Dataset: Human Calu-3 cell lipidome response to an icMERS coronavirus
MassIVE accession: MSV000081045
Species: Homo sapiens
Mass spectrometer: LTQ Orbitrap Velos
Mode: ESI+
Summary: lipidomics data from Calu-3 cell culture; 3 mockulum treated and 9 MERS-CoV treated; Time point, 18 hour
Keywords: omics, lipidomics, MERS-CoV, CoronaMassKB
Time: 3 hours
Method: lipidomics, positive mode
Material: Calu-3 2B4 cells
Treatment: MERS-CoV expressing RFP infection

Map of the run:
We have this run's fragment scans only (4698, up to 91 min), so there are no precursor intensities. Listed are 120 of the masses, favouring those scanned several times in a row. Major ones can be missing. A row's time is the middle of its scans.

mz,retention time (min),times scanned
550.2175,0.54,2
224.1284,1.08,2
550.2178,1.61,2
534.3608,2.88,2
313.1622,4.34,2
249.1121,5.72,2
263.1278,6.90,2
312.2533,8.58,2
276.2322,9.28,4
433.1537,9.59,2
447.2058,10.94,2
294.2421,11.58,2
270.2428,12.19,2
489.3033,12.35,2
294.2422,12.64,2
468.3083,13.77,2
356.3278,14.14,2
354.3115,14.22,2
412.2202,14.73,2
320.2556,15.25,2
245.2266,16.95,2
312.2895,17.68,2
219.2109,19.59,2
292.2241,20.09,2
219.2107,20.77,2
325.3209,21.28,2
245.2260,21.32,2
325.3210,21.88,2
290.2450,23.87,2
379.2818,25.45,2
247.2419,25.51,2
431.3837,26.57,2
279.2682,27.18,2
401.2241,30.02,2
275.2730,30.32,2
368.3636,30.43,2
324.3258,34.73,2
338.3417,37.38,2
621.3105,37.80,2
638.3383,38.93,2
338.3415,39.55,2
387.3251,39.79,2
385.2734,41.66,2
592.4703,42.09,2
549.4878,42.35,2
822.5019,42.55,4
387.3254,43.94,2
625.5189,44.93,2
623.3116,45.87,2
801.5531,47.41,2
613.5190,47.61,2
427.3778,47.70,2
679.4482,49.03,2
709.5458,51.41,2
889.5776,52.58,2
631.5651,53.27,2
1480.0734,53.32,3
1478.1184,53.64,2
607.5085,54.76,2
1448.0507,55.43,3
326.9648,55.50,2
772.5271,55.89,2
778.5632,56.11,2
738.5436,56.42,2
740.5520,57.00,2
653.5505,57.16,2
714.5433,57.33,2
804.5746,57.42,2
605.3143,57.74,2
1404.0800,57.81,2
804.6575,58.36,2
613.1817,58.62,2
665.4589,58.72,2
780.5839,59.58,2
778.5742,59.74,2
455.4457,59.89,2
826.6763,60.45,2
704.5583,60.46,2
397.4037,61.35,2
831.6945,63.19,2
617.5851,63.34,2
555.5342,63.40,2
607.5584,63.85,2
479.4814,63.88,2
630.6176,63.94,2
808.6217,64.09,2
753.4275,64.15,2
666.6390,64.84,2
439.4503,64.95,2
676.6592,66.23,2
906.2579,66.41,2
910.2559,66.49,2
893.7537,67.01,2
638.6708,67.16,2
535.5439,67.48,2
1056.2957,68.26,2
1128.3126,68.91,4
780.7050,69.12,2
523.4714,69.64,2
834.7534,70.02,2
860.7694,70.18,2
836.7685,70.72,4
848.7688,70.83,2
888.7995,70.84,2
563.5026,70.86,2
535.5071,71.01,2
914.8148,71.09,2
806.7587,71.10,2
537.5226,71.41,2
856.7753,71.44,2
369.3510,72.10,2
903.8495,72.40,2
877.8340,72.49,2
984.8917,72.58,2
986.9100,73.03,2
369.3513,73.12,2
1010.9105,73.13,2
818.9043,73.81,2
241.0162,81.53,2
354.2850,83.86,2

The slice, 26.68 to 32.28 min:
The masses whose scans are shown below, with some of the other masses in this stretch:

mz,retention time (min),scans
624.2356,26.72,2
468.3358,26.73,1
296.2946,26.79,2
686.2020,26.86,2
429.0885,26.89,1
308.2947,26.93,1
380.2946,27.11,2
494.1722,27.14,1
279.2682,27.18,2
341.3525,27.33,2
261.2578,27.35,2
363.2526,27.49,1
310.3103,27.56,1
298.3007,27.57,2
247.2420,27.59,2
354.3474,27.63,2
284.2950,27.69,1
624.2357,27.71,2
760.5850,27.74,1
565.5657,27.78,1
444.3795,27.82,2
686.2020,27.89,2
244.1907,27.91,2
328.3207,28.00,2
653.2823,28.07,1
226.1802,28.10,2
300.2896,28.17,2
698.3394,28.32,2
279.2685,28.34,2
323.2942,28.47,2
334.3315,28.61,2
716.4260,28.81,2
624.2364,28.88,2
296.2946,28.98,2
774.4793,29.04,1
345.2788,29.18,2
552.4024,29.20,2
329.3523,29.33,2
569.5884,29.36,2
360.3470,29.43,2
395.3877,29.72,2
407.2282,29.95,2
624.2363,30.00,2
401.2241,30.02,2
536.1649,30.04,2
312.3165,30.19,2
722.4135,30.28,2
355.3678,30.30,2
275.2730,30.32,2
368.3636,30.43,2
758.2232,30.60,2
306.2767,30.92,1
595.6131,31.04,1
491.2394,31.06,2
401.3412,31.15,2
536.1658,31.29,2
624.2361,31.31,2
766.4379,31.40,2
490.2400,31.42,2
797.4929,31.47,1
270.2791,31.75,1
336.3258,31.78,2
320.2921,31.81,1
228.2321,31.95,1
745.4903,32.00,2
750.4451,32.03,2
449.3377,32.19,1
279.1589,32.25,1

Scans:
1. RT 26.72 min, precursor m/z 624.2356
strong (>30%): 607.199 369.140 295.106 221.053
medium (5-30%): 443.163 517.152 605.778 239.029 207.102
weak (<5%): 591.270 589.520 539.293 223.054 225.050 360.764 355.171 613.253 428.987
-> Reads as siloxane background ion. This scan alone may not settle the call. (p = 0.93)

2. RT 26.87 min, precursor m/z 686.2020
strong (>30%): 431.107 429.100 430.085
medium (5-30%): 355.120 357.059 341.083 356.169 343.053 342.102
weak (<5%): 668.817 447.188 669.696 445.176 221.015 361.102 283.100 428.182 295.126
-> Reads as siloxane background ion. This scan alone may not settle the call. (p = 0.93)

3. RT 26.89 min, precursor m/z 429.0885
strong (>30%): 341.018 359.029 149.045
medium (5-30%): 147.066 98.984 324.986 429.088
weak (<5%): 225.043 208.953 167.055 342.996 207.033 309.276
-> Reads as siloxane background ion. (p = 0.95)

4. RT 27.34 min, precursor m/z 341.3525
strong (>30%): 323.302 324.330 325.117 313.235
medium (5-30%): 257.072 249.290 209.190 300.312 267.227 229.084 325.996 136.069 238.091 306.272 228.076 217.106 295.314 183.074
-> No annotation.

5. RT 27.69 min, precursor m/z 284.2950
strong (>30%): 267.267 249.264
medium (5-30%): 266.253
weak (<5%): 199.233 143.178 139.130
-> Best ion formula, uncertain: C18H38NO+. This scan alone may not settle the call.

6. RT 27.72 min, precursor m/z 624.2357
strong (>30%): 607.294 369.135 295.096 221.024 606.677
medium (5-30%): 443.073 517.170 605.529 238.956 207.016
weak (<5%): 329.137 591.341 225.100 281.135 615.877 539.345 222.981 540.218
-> Reads as siloxane background ion. This scan alone may not settle the call. (p = 0.93)

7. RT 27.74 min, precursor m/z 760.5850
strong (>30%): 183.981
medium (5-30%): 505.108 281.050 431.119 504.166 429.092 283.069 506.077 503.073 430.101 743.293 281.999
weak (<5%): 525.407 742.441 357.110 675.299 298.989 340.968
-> Composition C42H83NO8P+; not identified further. This scan alone may not settle the call. Much of the strong signal is not assigned to this ion.

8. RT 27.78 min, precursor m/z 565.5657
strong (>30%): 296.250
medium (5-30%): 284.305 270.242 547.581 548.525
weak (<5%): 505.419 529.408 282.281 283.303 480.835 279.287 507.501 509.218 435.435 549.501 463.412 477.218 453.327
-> Best ion formula, uncertain: C36H73N2O2+. This scan alone may not settle the call.

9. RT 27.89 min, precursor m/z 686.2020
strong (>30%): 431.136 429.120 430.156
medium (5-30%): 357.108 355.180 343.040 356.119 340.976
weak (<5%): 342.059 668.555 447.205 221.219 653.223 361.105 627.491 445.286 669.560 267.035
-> Reads as siloxane background ion. This scan alone may not settle the call. (p = 0.93)

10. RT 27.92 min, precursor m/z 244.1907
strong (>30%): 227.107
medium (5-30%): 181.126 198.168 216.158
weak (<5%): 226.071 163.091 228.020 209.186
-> Composition C13H26NO3+; not identified further. This scan alone may not settle the call. Much of the strong signal is not assigned to this ion.

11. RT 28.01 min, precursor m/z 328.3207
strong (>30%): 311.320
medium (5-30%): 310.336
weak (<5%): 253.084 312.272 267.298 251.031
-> Best ion formula, uncertain: C20H42NO2+.

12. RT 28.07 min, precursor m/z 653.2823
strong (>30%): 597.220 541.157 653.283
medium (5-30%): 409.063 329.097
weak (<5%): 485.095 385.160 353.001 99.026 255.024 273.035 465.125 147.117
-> Formula candidates: C36H42N2NaO8+ 0.23. Mass differences fit C4H8 to 597.220.

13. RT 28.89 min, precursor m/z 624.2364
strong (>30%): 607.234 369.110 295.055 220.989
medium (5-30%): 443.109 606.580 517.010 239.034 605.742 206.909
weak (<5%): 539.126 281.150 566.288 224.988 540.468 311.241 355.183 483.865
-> Reads as siloxane background ion. This scan alone may not settle the call. (p = 0.93)

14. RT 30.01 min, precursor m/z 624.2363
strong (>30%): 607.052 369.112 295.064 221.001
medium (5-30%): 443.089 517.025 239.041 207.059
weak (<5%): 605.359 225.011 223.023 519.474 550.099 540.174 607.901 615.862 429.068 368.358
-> Reads as siloxane background ion. This scan alone may not settle the call. (p = 0.93)

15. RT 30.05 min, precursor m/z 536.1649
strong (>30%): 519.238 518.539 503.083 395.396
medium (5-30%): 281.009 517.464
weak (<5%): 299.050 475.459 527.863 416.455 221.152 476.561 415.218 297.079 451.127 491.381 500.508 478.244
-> Reads as siloxane background ion. This scan alone may not settle the call. (p = 0.93)

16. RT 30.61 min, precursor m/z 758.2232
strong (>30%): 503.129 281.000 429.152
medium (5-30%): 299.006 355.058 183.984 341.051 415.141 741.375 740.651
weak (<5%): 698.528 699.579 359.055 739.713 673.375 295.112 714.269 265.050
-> Reads as siloxane background ion. This scan alone may not settle the call. (p = 0.93)

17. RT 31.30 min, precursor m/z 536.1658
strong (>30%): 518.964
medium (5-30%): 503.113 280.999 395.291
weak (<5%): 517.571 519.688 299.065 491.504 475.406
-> Reads as siloxane background ion. This scan alone may not settle the call. (p = 0.93)

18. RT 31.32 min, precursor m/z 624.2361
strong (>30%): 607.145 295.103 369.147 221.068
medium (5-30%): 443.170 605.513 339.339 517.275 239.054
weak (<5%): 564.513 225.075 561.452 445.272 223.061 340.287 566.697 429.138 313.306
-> Reads as siloxane background ion. This scan alone may not settle the call. (p = 0.93)

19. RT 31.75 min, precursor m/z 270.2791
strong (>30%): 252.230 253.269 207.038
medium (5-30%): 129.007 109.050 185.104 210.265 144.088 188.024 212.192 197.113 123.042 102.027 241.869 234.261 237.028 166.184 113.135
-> Best ion formula, uncertain: C17H36NO+. Much of the strong signal is not assigned to this ion.

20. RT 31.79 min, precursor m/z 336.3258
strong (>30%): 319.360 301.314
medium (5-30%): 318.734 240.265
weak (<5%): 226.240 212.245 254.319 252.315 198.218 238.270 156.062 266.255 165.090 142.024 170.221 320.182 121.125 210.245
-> Composition C22H42NO+; not identified further. This scan alone may not settle the call. Much of the strong signal is not assigned to this ion.

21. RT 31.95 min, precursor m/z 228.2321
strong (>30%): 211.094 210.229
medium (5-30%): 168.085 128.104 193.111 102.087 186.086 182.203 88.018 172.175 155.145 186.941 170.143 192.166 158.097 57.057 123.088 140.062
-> Composition C14H30NO+; not identified further. This scan alone may not settle the call.

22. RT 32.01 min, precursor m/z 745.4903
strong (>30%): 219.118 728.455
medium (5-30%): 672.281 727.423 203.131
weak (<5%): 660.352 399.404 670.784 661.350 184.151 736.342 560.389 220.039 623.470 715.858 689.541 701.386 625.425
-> [M+NH4]+ of C44H61N3O6; a weak lead is CC(C)(C)c1cc(O)ccc1Cn1c(=O)n(Cc2cc(C(C)(C)C)c(O)c(C(C)(C)C)c2)c(=O)n(Cc2cc(C(C)(C)C)c(O)c(C(C)(C)C)c2)c1=O or something close to it. Another ion of the same compound would help confirm this. (p = 0.51).
Peak formulas, by exact mass: m/z 219.118 C17H15+

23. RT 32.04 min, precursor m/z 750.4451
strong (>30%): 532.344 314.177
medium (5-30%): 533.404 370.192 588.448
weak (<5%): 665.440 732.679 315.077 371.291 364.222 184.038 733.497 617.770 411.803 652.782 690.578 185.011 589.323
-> Elutes with scan 22, and together they fit one molecule, C44H61N3O6, as [M+NH4]+ there and [M+Na]+ here. The ion is then C44H61N3NaO6+.
Ranked candidates for C44H61N3O6 [M+Na]+: CC(C)(C)c1cc(Cn2c(=O)n(Cc3cc(C(C)(C)C)c(O)c(C(C)(C)C)c3)c(=O)n(Cc3cc(C(C)(C)C)c(O)c(C(C)(C)C)c3)c2=O)ccc1O 0.17; something else 0.83
Peak formulas, by exact mass: m/z 314.177 C22H22N2+•; m/z 370.192 C24H24N3O+

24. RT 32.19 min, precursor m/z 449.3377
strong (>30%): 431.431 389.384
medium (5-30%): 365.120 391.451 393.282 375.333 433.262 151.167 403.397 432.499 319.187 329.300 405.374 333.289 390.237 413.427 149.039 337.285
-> Best ion formula, uncertain: C26H45N2O4+. This scan alone may not settle the call. Much of the strong signal is not assigned to this ion.

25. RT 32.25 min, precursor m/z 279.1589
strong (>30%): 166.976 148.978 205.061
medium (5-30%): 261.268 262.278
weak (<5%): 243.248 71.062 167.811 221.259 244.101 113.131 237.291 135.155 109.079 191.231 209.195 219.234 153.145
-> Composition C16H23O4+; not identified further. This scan alone may not settle the call. Much of the strong signal is not assigned to this ion.

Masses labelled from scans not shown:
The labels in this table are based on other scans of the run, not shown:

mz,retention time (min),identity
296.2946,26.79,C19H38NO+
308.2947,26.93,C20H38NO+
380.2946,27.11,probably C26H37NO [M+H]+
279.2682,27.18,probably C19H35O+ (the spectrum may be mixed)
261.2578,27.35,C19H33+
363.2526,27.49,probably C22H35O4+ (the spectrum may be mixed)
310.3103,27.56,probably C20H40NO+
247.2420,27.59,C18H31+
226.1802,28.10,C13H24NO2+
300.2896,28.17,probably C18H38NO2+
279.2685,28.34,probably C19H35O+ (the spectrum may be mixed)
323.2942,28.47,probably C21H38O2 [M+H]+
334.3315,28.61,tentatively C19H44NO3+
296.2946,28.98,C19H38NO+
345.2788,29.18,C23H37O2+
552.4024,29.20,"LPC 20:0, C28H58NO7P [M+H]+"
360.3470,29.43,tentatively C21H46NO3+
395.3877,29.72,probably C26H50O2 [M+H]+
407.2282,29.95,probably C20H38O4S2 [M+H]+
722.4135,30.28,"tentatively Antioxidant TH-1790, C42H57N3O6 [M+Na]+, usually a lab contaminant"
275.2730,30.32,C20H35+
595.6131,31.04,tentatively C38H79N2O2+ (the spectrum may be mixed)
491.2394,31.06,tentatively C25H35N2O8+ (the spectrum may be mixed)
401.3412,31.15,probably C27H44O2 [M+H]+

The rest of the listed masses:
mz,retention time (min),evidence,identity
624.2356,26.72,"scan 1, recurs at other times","probably a siloxane background ion (perhaps background, or a peak's tail)"
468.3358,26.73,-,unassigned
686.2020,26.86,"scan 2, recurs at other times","probably a siloxane background ion (perhaps background, or a peak's tail)"
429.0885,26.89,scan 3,probably a siloxane background ion
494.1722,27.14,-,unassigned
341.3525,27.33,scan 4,unassigned
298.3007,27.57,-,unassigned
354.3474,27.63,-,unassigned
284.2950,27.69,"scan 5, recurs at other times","tentatively C18H38NO+ (perhaps background, or a peak's tail)"
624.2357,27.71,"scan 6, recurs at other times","probably a siloxane background ion (perhaps background, or a peak's tail)"
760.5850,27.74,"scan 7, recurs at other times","probably C42H83NO8P+ (the spectrum may be mixed) (perhaps background, or a peak's tail)"
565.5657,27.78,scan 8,tentatively C36H73N2O2+
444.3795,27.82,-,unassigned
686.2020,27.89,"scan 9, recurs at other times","probably a siloxane background ion (perhaps background, or a peak's tail)"
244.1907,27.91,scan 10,probably C13H26NO3+ (the spectrum may be mixed)
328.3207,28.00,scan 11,tentatively C20H42NO2+
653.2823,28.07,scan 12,unassigned
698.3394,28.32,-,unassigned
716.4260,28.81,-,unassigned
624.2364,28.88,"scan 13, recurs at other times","probably a siloxane background ion (perhaps background, or a peak's tail)"
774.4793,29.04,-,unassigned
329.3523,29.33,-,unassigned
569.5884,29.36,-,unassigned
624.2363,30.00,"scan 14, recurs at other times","probably a siloxane background ion (perhaps background, or a peak's tail)"
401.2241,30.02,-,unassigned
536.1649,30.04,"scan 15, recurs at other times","probably a siloxane background ion (perhaps background, or a peak's tail)"
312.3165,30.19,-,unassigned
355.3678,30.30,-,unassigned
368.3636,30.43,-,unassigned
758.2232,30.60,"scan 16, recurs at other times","probably a siloxane background ion (perhaps background, or a peak's tail)"
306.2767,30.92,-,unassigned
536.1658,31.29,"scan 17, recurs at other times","probably a siloxane background ion (perhaps background, or a peak's tail)"
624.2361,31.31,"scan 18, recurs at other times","probably a siloxane background ion (perhaps background, or a peak's tail)"
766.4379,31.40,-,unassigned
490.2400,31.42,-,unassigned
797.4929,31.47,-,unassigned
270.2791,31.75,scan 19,tentatively C17H36NO+ (the spectrum may be mixed)
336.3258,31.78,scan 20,probably C22H42NO+ (the spectrum may be mixed)
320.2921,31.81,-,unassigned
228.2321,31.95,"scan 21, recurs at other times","probably C14H30NO+ (perhaps background, or a peak's tail)"
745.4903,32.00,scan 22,"tentatively CC(C)(C)c1cc(O)ccc1Cn1c(=O)n(Cc2cc(C(C)(C)C)c(O)c(C(C)(C)C)c2)c(=O)n(Cc2cc(C(C)(C)C)c(O)c(C(C)(C)C)c2)c1=O or an isomer, C44H61N3O6 [M+NH4]+, usually a lab contaminant"
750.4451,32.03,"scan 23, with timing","probably [M+Na]+ of the molecule that gives 745.4903 (C44H61N3O6), usually a lab contaminant"
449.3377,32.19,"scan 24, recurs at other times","tentatively C26H45N2O4+ (the spectrum may be mixed) (perhaps background, or a peak's tail)"
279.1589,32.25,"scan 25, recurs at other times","probably C16H23O4+ (the spectrum may be mixed) (perhaps background, or a peak's tail)"

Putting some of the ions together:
- At 32.00 min, 2 masses probably come from one molecule, tentatively CC(C)(C)c1cc(O)ccc1Cn1c(=O)n(Cc2cc(C(C)(C)C)c(O)c(C(C)(C)C)c2)c(=O)n(Cc2cc(C(C)(C)C)c(O)c(C(C)(C)C)c2)c1=O or an isomer (C44H61N3O6), usually a lab contaminant: 745.4903 [M+NH4]+ and 750.4451 [M+Na]+.